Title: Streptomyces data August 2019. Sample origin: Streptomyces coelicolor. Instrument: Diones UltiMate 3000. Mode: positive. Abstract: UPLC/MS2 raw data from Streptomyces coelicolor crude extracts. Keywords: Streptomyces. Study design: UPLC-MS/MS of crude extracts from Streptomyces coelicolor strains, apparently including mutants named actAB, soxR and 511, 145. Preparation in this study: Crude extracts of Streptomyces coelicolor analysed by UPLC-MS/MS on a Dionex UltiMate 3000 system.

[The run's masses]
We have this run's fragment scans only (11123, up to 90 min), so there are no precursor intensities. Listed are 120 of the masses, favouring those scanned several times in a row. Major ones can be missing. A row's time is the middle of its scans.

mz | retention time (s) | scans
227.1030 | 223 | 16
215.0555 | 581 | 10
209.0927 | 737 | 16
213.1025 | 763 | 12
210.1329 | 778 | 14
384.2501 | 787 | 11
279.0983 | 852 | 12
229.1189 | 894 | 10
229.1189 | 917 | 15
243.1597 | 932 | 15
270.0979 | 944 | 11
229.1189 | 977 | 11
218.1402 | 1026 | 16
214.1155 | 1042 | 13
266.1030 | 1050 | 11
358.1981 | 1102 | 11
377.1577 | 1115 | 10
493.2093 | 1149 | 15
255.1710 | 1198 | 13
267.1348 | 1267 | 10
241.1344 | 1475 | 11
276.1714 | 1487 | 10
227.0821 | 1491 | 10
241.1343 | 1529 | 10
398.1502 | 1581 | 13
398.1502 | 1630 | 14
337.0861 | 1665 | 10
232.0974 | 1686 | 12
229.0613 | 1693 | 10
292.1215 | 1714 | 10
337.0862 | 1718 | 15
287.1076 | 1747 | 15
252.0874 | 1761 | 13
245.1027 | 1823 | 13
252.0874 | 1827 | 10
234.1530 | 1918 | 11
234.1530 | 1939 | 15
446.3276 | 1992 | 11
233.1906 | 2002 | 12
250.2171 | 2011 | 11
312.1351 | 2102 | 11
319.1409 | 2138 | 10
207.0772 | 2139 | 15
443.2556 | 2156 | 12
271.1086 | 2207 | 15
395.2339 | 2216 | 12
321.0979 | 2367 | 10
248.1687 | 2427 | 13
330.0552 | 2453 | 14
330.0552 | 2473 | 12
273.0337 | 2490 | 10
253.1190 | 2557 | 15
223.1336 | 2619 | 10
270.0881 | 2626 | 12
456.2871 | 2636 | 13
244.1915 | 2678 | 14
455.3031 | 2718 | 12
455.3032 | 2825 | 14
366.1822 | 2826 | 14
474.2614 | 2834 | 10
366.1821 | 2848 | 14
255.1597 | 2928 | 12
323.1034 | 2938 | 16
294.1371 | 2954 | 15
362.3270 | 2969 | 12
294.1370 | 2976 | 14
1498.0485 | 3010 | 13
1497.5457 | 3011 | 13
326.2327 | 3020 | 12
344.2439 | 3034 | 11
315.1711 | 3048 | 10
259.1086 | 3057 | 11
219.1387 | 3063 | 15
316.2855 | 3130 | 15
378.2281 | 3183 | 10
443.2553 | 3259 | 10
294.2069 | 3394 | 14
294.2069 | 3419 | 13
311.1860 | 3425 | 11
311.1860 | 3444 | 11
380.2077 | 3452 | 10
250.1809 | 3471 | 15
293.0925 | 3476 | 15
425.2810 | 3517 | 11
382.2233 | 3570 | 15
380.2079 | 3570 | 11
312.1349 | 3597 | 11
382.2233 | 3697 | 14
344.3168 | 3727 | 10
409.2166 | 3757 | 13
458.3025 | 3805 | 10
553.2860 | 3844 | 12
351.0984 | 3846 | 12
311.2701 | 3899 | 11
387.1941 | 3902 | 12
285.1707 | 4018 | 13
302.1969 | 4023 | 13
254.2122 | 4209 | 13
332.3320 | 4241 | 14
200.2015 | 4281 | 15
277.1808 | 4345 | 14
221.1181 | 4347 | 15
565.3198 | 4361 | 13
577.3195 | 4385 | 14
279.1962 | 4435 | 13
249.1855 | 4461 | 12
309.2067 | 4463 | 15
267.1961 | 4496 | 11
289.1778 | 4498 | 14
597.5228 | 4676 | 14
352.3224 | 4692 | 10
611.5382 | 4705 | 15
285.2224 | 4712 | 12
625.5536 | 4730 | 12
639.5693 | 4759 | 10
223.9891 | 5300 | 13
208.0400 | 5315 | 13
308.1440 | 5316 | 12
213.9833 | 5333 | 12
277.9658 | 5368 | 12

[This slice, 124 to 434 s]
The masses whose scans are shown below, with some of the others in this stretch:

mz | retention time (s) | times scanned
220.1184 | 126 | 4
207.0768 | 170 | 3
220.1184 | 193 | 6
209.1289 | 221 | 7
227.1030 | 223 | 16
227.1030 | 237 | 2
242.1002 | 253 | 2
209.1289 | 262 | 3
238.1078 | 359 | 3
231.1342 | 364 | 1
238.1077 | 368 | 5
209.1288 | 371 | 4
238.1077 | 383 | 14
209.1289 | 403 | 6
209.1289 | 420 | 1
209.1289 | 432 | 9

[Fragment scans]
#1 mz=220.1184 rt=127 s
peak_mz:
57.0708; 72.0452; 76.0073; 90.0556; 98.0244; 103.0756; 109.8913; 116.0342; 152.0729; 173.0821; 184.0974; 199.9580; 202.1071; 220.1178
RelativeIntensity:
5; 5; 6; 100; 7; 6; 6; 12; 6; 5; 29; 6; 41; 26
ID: C9H17NO5, seen as [M+H]+. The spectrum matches pantothenic acid, CC(C)(CO)C(O)C(=O)NCCC(=O)O (MSI level 2). Compound class: Organooxygen compounds.
Assigned peaks:
  72.0452 C3H6NO+
  90.0556 C3H8NO2+
  98.0244 C4H4NO2+
  103.0756 C5H11O2+ from *C(O)C(C)(C)CO
  116.0342 C4H6NO3+ from *C(=O)NCCC(=O)O
  184.0974 C9H14NO3+ (loss of 2 H2O)
  202.1071 C9H16NO4+ (loss of H2O)
  220.1178 C9H18NO5+ precursor

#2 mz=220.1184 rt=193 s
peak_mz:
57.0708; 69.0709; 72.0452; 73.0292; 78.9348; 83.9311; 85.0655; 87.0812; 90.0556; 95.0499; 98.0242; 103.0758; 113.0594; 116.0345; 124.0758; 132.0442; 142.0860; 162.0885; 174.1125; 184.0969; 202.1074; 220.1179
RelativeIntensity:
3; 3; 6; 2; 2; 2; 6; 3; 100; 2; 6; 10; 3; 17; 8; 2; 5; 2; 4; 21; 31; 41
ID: [M+H]+ of pantothenic acid (C9H17NO5); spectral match. CC(C)(CO)C(O)C(=O)NCCC(=O)O. Compound class: Organic oxygen compounds / Organooxygen compounds.
Assigned peaks:
  57.0708 C4H9+
  69.0709 C5H9+
  72.0452 C3H6NO+
  73.0292 C3H5O2+
  85.0655 C5H9O+
  87.0812 C5H11O+
  90.0556 C3H8NO2+
  95.0499 C6H7O+
  98.0242 C4H4NO2+
  103.0758 C5H11O2+ from *C(O)C(C)(C)CO
  113.0594 C6H9O2+
  116.0345 C4H6NO3+ from *C(=O)NCCC(=O)O
  124.0758 C7H10NO+
  142.0860 C7H12NO2+ (loss of C2H6O3)
  174.1125 C8H16NO3+ (loss of CH2O2)
  184.0969 C9H14NO3+ (loss of 2 H2O)
  202.1074 C9H16NO4+ (loss of H2O)
  220.1179 C9H18NO5+ precursor

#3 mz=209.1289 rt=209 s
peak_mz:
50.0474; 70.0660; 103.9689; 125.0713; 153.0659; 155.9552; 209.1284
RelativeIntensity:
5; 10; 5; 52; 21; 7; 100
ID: Ion formula C11H17N2O2+; adduct and structure open.
Assigned peaks:
  70.0660 C4H8N+
  125.0713 C6H9N2O+ (loss of C5H8O)
  153.0659 C7H9N2O2+ (loss of C4H8)
  209.1284 C11H17N2O2+ precursor

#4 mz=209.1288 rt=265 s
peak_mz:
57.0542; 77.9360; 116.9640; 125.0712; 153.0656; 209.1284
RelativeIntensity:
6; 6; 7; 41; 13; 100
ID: Ion formula C11H17N2O2+; adduct and structure open.
Assigned peaks:
  125.0712 C6H9N2O+ (loss of C5H8O)
  153.0656 C7H9N2O2+ (loss of C4H8)
  209.1284 C11H17N2O2+ precursor

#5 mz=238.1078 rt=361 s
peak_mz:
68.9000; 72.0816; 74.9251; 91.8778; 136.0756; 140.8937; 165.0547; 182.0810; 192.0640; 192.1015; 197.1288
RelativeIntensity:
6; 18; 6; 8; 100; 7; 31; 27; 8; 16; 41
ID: Ion C12H16NO4+, likely [M+H]+ of C12H15NO4; structure open.
Possible structures for C12H15NO4 [M+H]+ (probability):
  3-(4-hydroxyphenyl)-2-(propanoylamino)propanoic acid, CCC(=O)NC(Cc1ccc(O)cc1)C(=O)O: 0.20
  other: 0.80
Assigned peaks:
  72.0816 C4H10N+
  136.0756 C8H10NO+
  165.0547 C9H9O3+ (loss of C3H7NO)
  182.0810 C9H12NO3+ (loss of C3H4O)
  192.1015 C11H14NO2+ (loss of CH2O2)

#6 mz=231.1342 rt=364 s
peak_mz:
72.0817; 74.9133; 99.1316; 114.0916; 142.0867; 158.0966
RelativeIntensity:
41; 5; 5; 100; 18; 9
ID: Ion C10H19N2O4+, likely [M+H]+ of C10H18N2O4; structure open.
Assigned peaks:
  72.0817 C4H10N+
  114.0916 C6H12NO+
  142.0867 C7H12NO2+ (loss of C3H7NO2)

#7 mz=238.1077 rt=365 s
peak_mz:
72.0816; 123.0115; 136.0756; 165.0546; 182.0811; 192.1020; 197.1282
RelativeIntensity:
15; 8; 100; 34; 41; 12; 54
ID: Ion C12H16NO4+, likely [M+H]+ of C12H15NO4; structure open. Class: Carboxylic acids and derivatives.
Possible structures for C12H15NO4 [M+H]+ (probability):
  3-(4-hydroxyphenyl)-2-(propanoylamino)propanoic acid, CCC(=O)NC(Cc1ccc(O)cc1)C(=O)O: 0.20
  other: 0.80
Assigned peaks:
  72.0816 C4H10N+
  136.0756 C8H10NO+
  165.0546 C9H9O3+ (loss of C3H7NO)
  182.0811 C9H12NO3+ (loss of C3H4O)
  192.1020 C11H14NO2+ (loss of CH2O2)

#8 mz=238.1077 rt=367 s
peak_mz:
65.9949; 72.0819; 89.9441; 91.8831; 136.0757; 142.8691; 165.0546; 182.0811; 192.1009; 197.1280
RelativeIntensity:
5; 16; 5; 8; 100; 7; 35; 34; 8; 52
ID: Ion C12H16NO4+, likely [M+H]+ of C12H15NO4; structure open. Class: Carboxylic acids and derivatives.
Possible structures for C12H15NO4 [M+H]+ (probability):
  3-(4-hydroxyphenyl)-2-(propanoylamino)propanoic acid, CCC(=O)NC(Cc1ccc(O)cc1)C(=O)O: 0.20
  other: 0.80
Assigned peaks:
  136.0757 C8H10NO+
  165.0546 C9H9O3+ (loss of C3H7NO)
  182.0811 C9H12NO3+ (loss of C3H4O)

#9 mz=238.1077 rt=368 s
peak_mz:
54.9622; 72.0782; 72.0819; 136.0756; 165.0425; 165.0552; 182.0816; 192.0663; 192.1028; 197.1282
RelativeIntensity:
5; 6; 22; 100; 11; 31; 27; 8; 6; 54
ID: Ion C12H16NO4+, likely [M+H]+ of C12H15NO4; structure open.
Possible structures for C12H15NO4 [M+H]+ (probability):
  3-(4-hydroxyphenyl)-2-(propanoylamino)propanoic acid, CCC(=O)NC(Cc1ccc(O)cc1)C(=O)O: 0.20
  other: 0.80
Assigned peaks:
  136.0756 C8H10NO+
  165.0425 C8H7NO3+•
  165.0552 C9H9O3+ (loss of C3H7NO)
  182.0816 C9H12NO3+ (loss of C3H4O)
  192.0663 C10H10NO3+ (loss of C2H6O)
  192.1028 C11H14NO2+ (loss of CH2O2)

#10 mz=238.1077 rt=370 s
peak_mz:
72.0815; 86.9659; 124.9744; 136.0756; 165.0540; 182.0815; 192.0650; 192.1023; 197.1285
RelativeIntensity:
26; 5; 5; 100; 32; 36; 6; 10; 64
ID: Ion C12H16NO4+, likely [M+H]+ of C12H15NO4; structure open. Class: Carboxylic acids and derivatives.
Possible structures for C12H15NO4 [M+H]+ (probability):
  3-(4-hydroxyphenyl)-2-(propanoylamino)propanoic acid, CCC(=O)NC(Cc1ccc(O)cc1)C(=O)O: 0.20
  other: 0.80
Assigned peaks:
  72.0815 C4H10N+
  136.0756 C8H10NO+
  165.0540 C9H9O3+ (loss of C3H7NO)
  182.0815 C9H12NO3+ (loss of C3H4O)
  192.0650 C10H10NO3+ (loss of C2H6O)
  192.1023 C11H14NO2+ (loss of CH2O2)

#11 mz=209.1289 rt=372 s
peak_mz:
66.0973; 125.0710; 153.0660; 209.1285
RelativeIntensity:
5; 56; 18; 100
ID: Ion formula C11H17N2O2+; adduct and structure open.
Assigned peaks:
  125.0710 C6H9N2O+ (loss of C5H8O)
  153.0660 C7H9N2O2+ (loss of C4H8)
  209.1285 C11H17N2O2+ precursor

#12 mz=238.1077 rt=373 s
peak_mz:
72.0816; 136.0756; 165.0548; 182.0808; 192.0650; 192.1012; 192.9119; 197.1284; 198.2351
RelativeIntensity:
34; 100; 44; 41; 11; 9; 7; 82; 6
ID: Ion C12H16NO4+, likely [M+H]+ of C12H15NO4; structure open. Class: Carboxylic acids and derivatives.
Possible structures for C12H15NO4 [M+H]+ (probability):
  3-(4-hydroxyphenyl)-2-(propanoylamino)propanoic acid, CCC(=O)NC(Cc1ccc(O)cc1)C(=O)O: 0.20
  other: 0.80
Assigned peaks:
  72.0816 C4H10N+
  136.0756 C8H10NO+
  165.0548 C9H9O3+ (loss of C3H7NO)
  182.0808 C9H12NO3+ (loss of C3H4O)
  192.0650 C10H10NO3+ (loss of C2H6O)
  192.1012 C11H14NO2+ (loss of CH2O2)

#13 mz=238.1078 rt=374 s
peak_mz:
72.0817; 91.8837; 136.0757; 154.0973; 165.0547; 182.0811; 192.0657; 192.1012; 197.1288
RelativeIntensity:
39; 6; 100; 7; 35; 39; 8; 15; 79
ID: Ion C12H16NO4+, likely [M+H]+ of C12H15NO4; structure open. Class: Carboxylic acids and derivatives.
Possible structures for C12H15NO4 [M+H]+ (probability):
  3-(4-hydroxyphenyl)-2-(propanoylamino)propanoic acid, CCC(=O)NC(Cc1ccc(O)cc1)C(=O)O: 0.20
  other: 0.80
Assigned peaks:
  72.0817 C4H10N+
  136.0757 C8H10NO+
  165.0547 C9H9O3+ (loss of C3H7NO)
  182.0811 C9H12NO3+ (loss of C3H4O)
  192.0657 C10H10NO3+ (loss of C2H6O)
  192.1012 C11H14NO2+ (loss of CH2O2)

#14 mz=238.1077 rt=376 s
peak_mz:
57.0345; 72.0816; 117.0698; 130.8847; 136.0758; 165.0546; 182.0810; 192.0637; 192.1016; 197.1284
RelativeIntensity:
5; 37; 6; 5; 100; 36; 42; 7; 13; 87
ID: Ion C12H16NO4+, likely [M+H]+ of C12H15NO4; structure open. Class: Carboxylic acids and derivatives.
Possible structures for C12H15NO4 [M+H]+ (probability):
  3-(4-hydroxyphenyl)-2-(propanoylamino)propanoic acid, CCC(=O)NC(Cc1ccc(O)cc1)C(=O)O: 0.20
  other: 0.80
Assigned peaks:
  57.0345 C3H5O+
  72.0816 C4H10N+
  117.0698 C9H9+
  136.0758 C8H10NO+
  165.0546 C9H9O3+ (loss of C3H7NO)
  182.0810 C9H12NO3+ (loss of C3H4O)
  192.1016 C11H14NO2+ (loss of CH2O2)

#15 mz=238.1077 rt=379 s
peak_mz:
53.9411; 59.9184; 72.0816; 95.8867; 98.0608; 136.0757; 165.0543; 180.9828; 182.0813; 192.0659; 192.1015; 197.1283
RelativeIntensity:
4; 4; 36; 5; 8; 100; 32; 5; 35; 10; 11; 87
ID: Ion C12H16NO4+, likely [M+H]+ of C12H15NO4; structure open. Class: Carboxylic acids and derivatives.
Possible structures for C12H15NO4 [M+H]+ (probability):
  3-(4-hydroxyphenyl)-2-(propanoylamino)propanoic acid, CCC(=O)NC(Cc1ccc(O)cc1)C(=O)O: 0.20
  other: 0.80
Assigned peaks:
  72.0816 C4H10N+
  98.0608 C5H8NO+
  136.0757 C8H10NO+
  165.0543 C9H9O3+ (loss of C3H7NO)
  182.0813 C9H12NO3+ (loss of C3H4O)
  192.0659 C10H10NO3+ (loss of C2H6O)
  192.1015 C11H14NO2+ (loss of CH2O2)

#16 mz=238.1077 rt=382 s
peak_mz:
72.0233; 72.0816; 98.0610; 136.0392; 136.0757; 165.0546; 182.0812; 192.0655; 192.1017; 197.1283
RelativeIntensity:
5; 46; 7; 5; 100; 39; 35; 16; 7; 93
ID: Ion C12H16NO4+, likely [M+H]+ of C12H15NO4; structure open. Class: Carboxylic acids and derivatives.
Possible structures for C12H15NO4 [M+H]+ (probability):
  3-(4-hydroxyphenyl)-2-(propanoylamino)propanoic acid, CCC(=O)NC(Cc1ccc(O)cc1)C(=O)O: 0.20
  other: 0.80
Assigned peaks:
  72.0816 C4H10N+
  98.0610 C5H8NO+
  136.0392 C7H6NO2+
  136.0757 C8H10NO+
  165.0546 C9H9O3+ (loss of C3H7NO)
  182.0812 C9H12NO3+ (loss of C3H4O)
  192.0655 C10H10NO3+ (loss of C2H6O)
  192.1017 C11H14NO2+ (loss of CH2O2)

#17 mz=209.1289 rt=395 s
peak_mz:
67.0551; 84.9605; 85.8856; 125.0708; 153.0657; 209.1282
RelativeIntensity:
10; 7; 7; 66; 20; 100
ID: Ion formula C11H17N2O2+; adduct and structure open.
Assigned peaks:
  67.0551 C5H7+
  125.0708 C6H9N2O+ (loss of C5H8O)
  153.0657 C7H9N2O2+ (loss of C4H8)
  209.1282 C11H17N2O2+ precursor

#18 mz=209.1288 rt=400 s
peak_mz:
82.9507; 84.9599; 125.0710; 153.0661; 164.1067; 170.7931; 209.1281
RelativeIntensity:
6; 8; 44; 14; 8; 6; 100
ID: Ion formula C11H17N2O2+; adduct and structure open.
Assigned peaks:
  125.0710 C6H9N2O+ (loss of C5H8O)
  153.0661 C7H9N2O2+ (loss of C4H8)
  164.1067 C10H14NO+ (loss of CH3NO)
  209.1281 C11H17N2O2+ precursor

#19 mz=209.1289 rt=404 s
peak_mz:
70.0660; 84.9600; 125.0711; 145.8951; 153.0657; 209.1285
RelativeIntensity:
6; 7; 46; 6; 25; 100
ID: Ion formula C11H17N2O2+; adduct and structure open.
Assigned peaks:
  70.0660 C4H8N+
  125.0711 C6H9N2O+ (loss of C5H8O)
  153.0657 C7H9N2O2+ (loss of C4H8)
  209.1285 C11H17N2O2+ precursor

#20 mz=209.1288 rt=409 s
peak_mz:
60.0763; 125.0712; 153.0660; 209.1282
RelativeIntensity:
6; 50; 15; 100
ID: Ion formula C11H17N2O2+; adduct and structure open.
Assigned peaks:
  125.0712 C6H9N2O+ (loss of C5H8O)
  153.0660 C7H9N2O2+ (loss of C4H8)
  209.1282 C11H17N2O2+ precursor

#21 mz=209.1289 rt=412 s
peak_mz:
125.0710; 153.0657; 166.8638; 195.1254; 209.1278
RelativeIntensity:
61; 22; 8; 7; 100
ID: Ion formula C11H17N2O2+; adduct and structure open.
Assigned peaks:
  125.0710 C6H9N2O+ (loss of C5H8O)
  153.0657 C7H9N2O2+ (loss of C4H8)
  209.1278 C11H17N2O2+ precursor

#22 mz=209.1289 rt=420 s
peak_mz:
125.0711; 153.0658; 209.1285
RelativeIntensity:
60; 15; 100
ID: Ion formula C11H17N2O2+; adduct and structure open.
Assigned peaks:
  125.0711 C6H9N2O+ (loss of C5H8O)
  153.0658 C7H9N2O2+ (loss of C4H8)
  209.1285 C11H17N2O2+ precursor

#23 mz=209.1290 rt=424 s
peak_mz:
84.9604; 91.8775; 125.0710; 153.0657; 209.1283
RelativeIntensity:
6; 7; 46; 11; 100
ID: Ion formula C11H17N2O2+; adduct and structure open.
Assigned peaks:
  125.0710 C6H9N2O+ (loss of C5H8O)
  153.0657 C7H9N2O2+ (loss of C4H8)
  209.1283 C11H17N2O2+ precursor

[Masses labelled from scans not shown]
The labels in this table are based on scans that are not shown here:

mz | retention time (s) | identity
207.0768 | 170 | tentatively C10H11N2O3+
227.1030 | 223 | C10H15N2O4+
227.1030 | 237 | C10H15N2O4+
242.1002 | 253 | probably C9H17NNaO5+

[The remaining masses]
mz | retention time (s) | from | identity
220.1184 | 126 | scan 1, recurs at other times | putatively pantothenic acid, C9H17NO5 [M+H]+ (perhaps background, or a peak's tail)
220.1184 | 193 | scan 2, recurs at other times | putatively pantothenic acid, C9H17NO5 [M+H]+ (perhaps background, or a peak's tail)
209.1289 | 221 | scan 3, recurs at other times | C11H17N2O2+ (perhaps background, or a peak's tail)
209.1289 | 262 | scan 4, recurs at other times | C11H17N2O2+ (perhaps background, or a peak's tail)
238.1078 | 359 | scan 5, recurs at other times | probably C12H15NO4 [M+H]+ (perhaps background, or a peak's tail)
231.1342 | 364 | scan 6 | probably C10H18N2O4 [M+H]+
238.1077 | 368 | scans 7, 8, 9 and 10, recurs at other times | probably C12H15NO4 [M+H]+ (perhaps background, or a peak's tail)
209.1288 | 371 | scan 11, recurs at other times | C11H17N2O2+ (perhaps background, or a peak's tail)
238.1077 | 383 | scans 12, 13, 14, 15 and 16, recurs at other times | probably C12H15NO4 [M+H]+ (perhaps background, or a peak's tail)
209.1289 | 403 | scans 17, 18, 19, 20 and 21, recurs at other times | C11H17N2O2+ (perhaps background, or a peak's tail)
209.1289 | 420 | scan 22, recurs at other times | C11H17N2O2+ (perhaps background, or a peak's tail)
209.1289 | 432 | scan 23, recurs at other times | C11H17N2O2+ (perhaps background, or a peak's tail)